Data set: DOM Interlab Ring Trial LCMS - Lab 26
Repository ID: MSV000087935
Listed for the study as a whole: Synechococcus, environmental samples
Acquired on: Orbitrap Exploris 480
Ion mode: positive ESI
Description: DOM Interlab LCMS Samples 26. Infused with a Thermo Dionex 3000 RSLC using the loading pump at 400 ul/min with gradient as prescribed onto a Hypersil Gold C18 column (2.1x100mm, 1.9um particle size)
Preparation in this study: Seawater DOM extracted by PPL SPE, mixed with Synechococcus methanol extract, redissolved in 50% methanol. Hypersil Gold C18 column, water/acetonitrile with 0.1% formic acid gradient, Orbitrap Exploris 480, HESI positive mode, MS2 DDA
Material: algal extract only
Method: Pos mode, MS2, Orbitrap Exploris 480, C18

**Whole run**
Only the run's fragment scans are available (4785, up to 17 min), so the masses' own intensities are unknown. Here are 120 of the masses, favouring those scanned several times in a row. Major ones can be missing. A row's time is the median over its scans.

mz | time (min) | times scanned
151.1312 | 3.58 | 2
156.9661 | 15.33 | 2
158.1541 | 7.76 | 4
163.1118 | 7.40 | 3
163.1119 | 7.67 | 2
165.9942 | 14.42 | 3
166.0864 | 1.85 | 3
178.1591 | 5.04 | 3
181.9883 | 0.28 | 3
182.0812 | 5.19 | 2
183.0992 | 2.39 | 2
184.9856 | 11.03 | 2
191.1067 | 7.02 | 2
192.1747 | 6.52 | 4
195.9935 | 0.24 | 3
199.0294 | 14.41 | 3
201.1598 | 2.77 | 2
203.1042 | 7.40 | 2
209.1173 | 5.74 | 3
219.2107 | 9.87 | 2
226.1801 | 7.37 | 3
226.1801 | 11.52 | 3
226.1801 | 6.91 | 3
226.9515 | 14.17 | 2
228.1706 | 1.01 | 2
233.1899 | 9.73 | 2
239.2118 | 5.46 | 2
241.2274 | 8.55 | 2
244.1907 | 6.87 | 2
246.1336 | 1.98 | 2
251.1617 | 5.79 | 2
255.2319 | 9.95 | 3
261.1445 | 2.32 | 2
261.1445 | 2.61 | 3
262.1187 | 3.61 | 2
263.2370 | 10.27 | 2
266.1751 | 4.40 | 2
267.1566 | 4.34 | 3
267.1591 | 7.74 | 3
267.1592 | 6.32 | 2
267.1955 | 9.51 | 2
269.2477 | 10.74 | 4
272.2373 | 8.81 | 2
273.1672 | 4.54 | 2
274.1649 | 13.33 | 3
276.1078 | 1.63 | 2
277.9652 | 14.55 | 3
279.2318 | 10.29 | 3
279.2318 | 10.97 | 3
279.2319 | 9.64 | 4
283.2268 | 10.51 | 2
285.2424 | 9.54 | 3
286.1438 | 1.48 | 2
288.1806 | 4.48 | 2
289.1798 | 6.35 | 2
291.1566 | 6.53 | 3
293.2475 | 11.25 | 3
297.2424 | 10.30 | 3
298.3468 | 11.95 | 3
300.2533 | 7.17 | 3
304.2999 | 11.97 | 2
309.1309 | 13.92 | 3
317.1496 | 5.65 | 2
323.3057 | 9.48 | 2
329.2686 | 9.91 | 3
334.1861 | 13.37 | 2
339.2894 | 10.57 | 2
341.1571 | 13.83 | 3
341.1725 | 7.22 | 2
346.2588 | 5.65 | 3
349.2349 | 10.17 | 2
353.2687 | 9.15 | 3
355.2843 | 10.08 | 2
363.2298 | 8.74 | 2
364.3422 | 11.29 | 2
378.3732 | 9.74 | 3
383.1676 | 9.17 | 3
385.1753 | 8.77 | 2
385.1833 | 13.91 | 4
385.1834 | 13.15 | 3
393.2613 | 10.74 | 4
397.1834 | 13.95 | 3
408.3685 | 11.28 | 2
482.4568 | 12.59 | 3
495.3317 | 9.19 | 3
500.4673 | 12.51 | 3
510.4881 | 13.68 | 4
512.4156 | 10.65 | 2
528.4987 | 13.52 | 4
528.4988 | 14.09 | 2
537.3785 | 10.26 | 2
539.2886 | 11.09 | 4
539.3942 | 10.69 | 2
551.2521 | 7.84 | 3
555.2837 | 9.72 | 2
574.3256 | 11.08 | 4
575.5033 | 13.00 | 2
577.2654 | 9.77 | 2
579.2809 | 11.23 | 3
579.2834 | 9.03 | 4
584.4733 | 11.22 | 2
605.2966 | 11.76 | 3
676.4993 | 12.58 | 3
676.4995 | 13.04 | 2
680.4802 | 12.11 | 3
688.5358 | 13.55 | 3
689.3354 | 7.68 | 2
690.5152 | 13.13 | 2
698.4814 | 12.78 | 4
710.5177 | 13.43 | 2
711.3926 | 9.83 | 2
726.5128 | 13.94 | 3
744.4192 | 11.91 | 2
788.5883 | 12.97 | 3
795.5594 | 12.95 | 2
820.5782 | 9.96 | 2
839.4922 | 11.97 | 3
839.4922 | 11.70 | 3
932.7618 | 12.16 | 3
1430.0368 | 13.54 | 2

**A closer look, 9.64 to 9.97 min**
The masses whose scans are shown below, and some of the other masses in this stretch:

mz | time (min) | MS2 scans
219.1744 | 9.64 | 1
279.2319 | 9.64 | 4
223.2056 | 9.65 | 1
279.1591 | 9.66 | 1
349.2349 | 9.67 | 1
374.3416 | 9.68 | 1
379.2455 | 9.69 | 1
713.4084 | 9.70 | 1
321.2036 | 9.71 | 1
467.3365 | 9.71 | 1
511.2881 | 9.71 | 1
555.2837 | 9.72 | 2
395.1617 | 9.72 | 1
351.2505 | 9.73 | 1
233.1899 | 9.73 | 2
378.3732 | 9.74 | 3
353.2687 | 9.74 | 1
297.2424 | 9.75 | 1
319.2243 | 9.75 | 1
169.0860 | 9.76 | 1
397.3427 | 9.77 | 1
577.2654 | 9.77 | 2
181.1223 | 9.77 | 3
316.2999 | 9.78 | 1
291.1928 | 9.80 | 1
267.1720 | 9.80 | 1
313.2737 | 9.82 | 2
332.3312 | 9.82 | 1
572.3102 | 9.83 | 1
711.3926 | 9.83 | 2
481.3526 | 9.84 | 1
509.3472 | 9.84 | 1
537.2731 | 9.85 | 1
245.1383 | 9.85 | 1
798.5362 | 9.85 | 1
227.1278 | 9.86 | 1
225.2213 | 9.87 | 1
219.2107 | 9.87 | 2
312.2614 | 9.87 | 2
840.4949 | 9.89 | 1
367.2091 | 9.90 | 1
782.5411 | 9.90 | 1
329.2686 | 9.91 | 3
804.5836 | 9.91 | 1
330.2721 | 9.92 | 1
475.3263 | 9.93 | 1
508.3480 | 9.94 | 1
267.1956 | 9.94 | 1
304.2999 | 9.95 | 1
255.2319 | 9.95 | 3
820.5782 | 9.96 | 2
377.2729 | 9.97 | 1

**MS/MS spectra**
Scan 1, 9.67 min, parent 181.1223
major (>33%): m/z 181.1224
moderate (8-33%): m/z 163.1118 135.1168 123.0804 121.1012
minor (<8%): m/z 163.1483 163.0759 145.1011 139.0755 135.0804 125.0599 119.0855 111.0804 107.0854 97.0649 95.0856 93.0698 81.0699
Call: C11H16O2, [M+H]+: Dihydroactinidiolide or an isomer (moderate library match). C1(=O)C=C2C(C)(C)CCCC2(C)O1

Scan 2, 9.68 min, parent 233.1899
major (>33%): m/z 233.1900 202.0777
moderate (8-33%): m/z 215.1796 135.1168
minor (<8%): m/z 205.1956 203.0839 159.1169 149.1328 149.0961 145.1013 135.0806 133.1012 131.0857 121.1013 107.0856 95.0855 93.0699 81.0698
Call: Neutral losses: H2O to 215.1796, CO to 205.1956. Composition C16H25O+; not identified further. Estimated probability 1.00.

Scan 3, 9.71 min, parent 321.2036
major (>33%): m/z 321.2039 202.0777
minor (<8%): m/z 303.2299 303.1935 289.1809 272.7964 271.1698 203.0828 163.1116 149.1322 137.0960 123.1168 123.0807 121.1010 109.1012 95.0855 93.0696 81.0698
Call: Composition C17H30NaO4+; not identified further. This ion alone may not settle the call.

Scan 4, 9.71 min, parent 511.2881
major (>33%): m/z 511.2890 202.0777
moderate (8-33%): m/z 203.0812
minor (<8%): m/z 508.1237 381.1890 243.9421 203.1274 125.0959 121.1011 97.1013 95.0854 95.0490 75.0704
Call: Low-mass fragments fit 125.0959 C8H13O+, 97.1013 C7H13+. No confident formula. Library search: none.

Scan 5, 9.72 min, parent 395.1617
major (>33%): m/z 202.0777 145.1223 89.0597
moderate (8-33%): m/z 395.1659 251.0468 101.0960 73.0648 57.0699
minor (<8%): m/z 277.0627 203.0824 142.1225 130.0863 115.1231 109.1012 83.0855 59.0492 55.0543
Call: Ion C20H28O6P+, likely [M+H]+ of C20H27O6P; structure open. Estimated probability 0.92.
Chance of each structure for C20H27O6P [M+H]+:
- CCCCOCCOCCOP(=O)(Oc1ccccc1)Oc1ccccc1 (in silico) (20%)
- something else (80%)

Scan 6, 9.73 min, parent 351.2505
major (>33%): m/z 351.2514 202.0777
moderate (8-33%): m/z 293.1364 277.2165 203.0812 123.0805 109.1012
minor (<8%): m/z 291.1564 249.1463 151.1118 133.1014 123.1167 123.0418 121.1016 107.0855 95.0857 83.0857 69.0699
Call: Composition C19H36NaO4+; not identified further. This ion alone may not settle the call.

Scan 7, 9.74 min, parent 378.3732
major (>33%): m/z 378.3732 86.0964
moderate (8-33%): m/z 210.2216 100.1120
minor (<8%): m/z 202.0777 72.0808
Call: Ion formula probably C25H48NO+. Estimated probability 0.69.

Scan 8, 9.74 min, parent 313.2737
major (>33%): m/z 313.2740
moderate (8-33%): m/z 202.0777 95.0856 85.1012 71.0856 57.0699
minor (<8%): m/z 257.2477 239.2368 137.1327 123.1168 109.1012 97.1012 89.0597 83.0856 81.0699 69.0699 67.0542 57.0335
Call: Composition C19H37O3+; not identified further. Estimated probability 1.00.

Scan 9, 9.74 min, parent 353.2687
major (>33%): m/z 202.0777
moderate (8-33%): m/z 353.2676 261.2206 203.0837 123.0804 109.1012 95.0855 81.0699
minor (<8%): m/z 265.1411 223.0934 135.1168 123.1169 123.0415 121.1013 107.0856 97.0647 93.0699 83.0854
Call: Ion C21H37O4+, likely [M+H]+ of C21H36O4; structure open. Some main peaks are unassigned, so the spectrum may be mixed.

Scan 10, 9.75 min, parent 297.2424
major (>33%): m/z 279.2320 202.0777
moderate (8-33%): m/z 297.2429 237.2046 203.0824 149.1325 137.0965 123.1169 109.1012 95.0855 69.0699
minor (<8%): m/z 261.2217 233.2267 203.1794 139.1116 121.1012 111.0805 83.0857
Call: Neutral losses: H2O to 279.2320. Ion C18H33O3+, likely [M+H]+ of C18H32O3; structure open. Estimated probability 0.80.

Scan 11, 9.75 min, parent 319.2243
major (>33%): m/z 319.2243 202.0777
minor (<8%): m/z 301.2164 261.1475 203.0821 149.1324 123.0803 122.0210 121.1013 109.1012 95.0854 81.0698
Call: Appears at about the same time as scan 10, and together they fit one molecule, C18H32O3, as [M+H]+ there and [M+Na]+ here. The ion is then C18H32NaO3+.

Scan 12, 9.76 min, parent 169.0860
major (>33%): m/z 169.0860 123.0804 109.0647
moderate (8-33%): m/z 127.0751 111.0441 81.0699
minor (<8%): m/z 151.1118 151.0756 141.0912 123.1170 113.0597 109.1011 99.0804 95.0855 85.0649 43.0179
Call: Ion C9H13O3+, likely [M+H]+ of C9H12O3; structure open. Estimated probability 0.83.
Chance of each structure for C9H12O3 [M+H]+:
- 3-methyl-2-(3-oxobutyl)-2H-furan-5-one, CC(=O)CCC1OC(=O)C=C1C (27%)
- 3,5-dimethyl-5-(2-oxopropyl)furan-2-one, CC(=O)CC1(C)C=C(C)C(=O)O1 (14%)
- CC(=O)CCC1=C(C)COC1=O (in silico) (5%)
- something else (54%)

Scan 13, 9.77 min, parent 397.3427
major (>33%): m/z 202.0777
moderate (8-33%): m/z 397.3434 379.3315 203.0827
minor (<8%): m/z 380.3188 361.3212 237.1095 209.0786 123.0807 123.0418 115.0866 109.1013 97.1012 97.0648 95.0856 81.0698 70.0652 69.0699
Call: Neutral losses: H2O to 379.3315. Ion formula probably C23H45N2O3+.

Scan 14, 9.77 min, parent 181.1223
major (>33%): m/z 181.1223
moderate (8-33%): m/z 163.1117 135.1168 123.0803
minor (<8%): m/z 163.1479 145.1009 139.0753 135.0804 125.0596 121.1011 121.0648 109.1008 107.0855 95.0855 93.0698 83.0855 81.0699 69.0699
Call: C11H16O2, [M+H]+: Dihydroactinidiolide or an isomer (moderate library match). CC1(C)CCCC2(C)OC(=O)C=C12

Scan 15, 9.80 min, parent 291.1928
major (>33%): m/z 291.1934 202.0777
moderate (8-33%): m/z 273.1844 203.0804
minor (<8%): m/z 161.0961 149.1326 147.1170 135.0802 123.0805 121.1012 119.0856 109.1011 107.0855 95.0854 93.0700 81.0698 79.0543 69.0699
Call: Composition C16H28NaO3+; not identified further. This ion alone may not settle the call.

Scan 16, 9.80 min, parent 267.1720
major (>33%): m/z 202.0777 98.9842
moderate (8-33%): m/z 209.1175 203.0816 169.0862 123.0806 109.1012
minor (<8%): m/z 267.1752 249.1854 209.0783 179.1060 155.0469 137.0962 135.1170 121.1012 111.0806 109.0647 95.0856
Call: Ion C12H28O4P+, likely [M+H]+ of C12H27O4P; structure open.

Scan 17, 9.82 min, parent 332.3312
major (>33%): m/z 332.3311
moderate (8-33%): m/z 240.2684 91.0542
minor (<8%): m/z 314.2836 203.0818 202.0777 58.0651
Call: Benzyl-dimethyl-tetradecylammonium, CCCCCCCCCCCCCC[N+](C)(C)Cc1ccccc1 or a close isomer (C23H42N, [M]+). Estimated probability 0.94.

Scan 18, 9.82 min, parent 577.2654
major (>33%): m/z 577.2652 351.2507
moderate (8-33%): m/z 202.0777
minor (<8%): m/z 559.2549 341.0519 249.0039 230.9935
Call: Ion C25H46NaO11S+, likely [M+Na]+ of C25H46O11S; structure open. Estimated probability 0.97.

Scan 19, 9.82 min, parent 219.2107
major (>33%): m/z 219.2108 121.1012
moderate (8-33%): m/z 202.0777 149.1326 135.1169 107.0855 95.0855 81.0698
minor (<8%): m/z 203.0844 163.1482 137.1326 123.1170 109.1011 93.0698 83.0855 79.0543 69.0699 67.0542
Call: Composition C16H27+; not identified further. Possibly formed in the source. Estimated probability 1.00.

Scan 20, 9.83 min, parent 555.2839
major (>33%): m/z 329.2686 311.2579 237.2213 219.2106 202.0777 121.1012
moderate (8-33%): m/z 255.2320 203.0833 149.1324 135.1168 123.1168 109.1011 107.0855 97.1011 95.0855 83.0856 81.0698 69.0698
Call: Appears at about the same time as scan 18, and the two masses fit one molecule, C25H46O11S, as [M+Na]+ there and [M+H]+ here. So this ion is probably C25H47O11S+.

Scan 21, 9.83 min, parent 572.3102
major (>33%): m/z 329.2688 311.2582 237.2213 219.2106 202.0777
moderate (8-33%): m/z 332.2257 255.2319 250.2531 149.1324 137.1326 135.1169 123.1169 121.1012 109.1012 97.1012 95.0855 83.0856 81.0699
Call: Appears at about the same time as scan 18, and together they fit one molecule, C25H46O11S, as [M+Na]+ there and [M+NH4]+ here. The ion is then C25H50NO11S+.

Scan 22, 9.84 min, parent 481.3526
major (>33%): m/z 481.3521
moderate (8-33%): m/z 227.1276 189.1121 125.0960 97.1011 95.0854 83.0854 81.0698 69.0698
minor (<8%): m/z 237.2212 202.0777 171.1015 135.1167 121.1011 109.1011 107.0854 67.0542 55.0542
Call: Ion formula probably C28H49O6+. Estimated probability 0.81.

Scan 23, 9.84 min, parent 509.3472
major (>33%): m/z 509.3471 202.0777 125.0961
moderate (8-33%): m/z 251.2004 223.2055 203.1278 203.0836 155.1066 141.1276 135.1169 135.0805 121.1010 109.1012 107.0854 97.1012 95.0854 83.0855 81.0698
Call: Ion formula probably C29H49O7+. Estimated probability 0.61.

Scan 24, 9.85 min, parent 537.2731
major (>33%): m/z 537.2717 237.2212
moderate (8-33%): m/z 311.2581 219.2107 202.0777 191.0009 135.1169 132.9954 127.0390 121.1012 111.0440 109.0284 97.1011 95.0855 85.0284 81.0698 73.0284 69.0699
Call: Ion formula probably C25H45O10S+. This ion alone may not settle the call. Estimated probability 0.89.

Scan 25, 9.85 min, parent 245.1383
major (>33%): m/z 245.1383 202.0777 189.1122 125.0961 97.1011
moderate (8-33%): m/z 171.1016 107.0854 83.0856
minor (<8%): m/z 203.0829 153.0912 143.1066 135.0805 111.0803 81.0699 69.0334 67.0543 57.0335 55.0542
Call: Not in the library, but it fragments like Diethyl 2-methyl-3-oxosuccinate (CCOC(=O)C(=O)C(C)C(=O)OCC) offset by +42.0470 = +C3H6. So [M+H]+ of C12H20O5. Treat the relationship as a lead only.

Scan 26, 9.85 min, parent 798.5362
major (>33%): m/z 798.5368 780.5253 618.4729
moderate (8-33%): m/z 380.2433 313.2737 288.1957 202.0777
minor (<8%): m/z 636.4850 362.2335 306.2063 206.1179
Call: Neutral losses: H2O to 780.5253, C6H12O6 to 618.4729. Ion formula probably C43H76NO12+. Estimated probability 0.68.

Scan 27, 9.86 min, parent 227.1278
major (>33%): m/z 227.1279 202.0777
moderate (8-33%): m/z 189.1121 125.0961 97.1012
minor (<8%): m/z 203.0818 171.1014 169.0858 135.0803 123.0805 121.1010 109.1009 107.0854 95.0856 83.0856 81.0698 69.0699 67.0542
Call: Neutral losses: C6H10O4 to 81.0698. Ion C12H19O4+, likely [M+H]+ of C12H18O4; structure open. Estimated probability 0.84.
Chance of each structure for C12H18O4 [M+H]+:
- C#CCOC(=O)CCCCCCCC(=O)O (in silico) (10%)
- something else (90%)

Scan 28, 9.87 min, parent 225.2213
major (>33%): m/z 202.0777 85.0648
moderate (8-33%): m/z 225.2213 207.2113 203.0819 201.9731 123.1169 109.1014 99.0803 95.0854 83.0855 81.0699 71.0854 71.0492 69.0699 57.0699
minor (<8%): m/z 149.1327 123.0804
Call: Neutral losses: H2O to 207.2113. Ion C15H29O+, likely [M+H]+ of C15H28O; structure open. Estimated probability 0.80.

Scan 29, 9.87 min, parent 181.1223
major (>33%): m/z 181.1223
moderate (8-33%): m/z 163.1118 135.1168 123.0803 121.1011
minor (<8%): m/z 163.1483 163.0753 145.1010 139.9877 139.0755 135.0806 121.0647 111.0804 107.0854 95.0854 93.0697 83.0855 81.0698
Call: C11H16O2, [M+H]+: Dihydroactinidiolide or an isomer (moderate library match). CC1(C)CCCC2(C)OC(=O)C=C12

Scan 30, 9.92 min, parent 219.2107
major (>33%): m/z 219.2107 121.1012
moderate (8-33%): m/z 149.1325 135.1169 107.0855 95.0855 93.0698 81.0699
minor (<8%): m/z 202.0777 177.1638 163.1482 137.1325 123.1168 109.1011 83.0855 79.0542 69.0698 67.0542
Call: Composition C16H27+; not identified further. Possibly formed in the source. Estimated probability 1.00.

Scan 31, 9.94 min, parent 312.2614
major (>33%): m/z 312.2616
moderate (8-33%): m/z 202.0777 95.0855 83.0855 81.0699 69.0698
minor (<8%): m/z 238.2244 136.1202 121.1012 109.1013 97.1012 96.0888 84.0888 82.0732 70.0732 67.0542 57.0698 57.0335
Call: Composition C19H35O3+; not identified further. The selected precursor is its M+1 isotope peak. Estimated probability 0.90.

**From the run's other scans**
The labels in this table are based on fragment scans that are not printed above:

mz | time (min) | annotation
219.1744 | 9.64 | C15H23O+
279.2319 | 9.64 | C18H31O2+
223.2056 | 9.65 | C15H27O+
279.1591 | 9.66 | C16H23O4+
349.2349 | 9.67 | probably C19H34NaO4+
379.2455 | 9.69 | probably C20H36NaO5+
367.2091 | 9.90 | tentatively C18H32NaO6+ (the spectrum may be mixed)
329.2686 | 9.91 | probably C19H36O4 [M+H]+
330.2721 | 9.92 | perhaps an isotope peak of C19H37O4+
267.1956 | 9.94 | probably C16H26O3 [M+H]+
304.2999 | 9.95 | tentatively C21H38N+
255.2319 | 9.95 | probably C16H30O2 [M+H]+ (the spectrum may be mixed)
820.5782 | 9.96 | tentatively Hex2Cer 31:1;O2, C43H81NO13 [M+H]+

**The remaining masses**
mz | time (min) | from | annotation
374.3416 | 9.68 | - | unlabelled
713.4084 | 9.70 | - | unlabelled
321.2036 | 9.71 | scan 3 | probably C17H30NaO4+
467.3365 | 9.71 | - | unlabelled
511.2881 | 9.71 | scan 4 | unlabelled
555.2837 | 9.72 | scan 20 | probably C25H46O11S [M+H]+
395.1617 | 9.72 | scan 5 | probably C20H27O6P [M+H]+
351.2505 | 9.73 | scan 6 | probably C19H36NaO4+
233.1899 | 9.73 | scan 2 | C16H25O+
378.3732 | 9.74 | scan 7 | tentatively C25H48NO+
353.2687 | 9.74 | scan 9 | probably C21H36O4 [M+H]+ (the spectrum may be mixed)
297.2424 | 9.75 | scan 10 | probably C18H32O3 [M+H]+
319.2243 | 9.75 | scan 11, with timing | probably [M+Na]+ of the molecule that gives 297.2424 (C18H32O3)
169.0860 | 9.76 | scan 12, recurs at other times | probably C9H12O3 [M+H]+ (perhaps background, or a peak's tail)
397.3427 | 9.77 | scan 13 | tentatively C23H45N2O3+
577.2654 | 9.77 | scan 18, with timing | probably [M+Na]+ of the molecule that gives 555.2837 (C25H46O11S)
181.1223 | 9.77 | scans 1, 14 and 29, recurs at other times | tentatively Dihydroactinidiolide or an isomer, C11H16O2 [M+H]+ (perhaps background, or a peak's tail)
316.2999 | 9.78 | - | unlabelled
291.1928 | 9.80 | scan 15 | probably C16H28NaO3+
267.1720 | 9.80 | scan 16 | probably C12H27O4P [M+H]+
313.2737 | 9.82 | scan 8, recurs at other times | C19H37O3+ (perhaps background, or a peak's tail)
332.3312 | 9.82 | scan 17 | Benzyl-dimethyl-tetradecylammonium or an isomer, C23H42N [M]+, usually a lab contaminant
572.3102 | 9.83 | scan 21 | C25H50NO11S+
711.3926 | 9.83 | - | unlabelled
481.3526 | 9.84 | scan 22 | tentatively C28H49O6+
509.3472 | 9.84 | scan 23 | tentatively C29H49O7+
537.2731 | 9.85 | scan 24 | tentatively C25H45O10S+
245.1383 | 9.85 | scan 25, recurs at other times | probably C12H20O5 [M+H]+ (perhaps background, or a peak's tail)
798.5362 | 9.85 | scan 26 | tentatively C43H76NO12+
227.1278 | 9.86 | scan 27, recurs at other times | probably C12H18O4 [M+H]+ (perhaps background, or a peak's tail)
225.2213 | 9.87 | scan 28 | probably C15H28O [M+H]+
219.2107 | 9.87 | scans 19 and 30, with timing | probably [M+H-2H2O]+ of the molecule that gives 255.2319 (C16H30O2)
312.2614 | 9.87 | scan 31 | perhaps an isotope peak of C19H35O3+
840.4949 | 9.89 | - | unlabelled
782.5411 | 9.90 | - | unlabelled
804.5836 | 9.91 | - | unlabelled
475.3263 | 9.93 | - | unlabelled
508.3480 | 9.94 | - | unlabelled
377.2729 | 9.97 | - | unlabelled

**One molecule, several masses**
- At 9.72 min, 2 masses probably come from one molecule, C25H46O11S: 555.2837 [M+H]+ and 577.2654 [M+Na]+.
- At 9.75 min, 2 masses probably come from one molecule, C18H32O3: 297.2424 [M+H]+ and 319.2243 [M+Na]+.
- At 9.95 min, 2 masses probably come from one molecule, C16H30O2: 255.2319 [M+H]+ and 219.2107 [M+H-2H2O]+.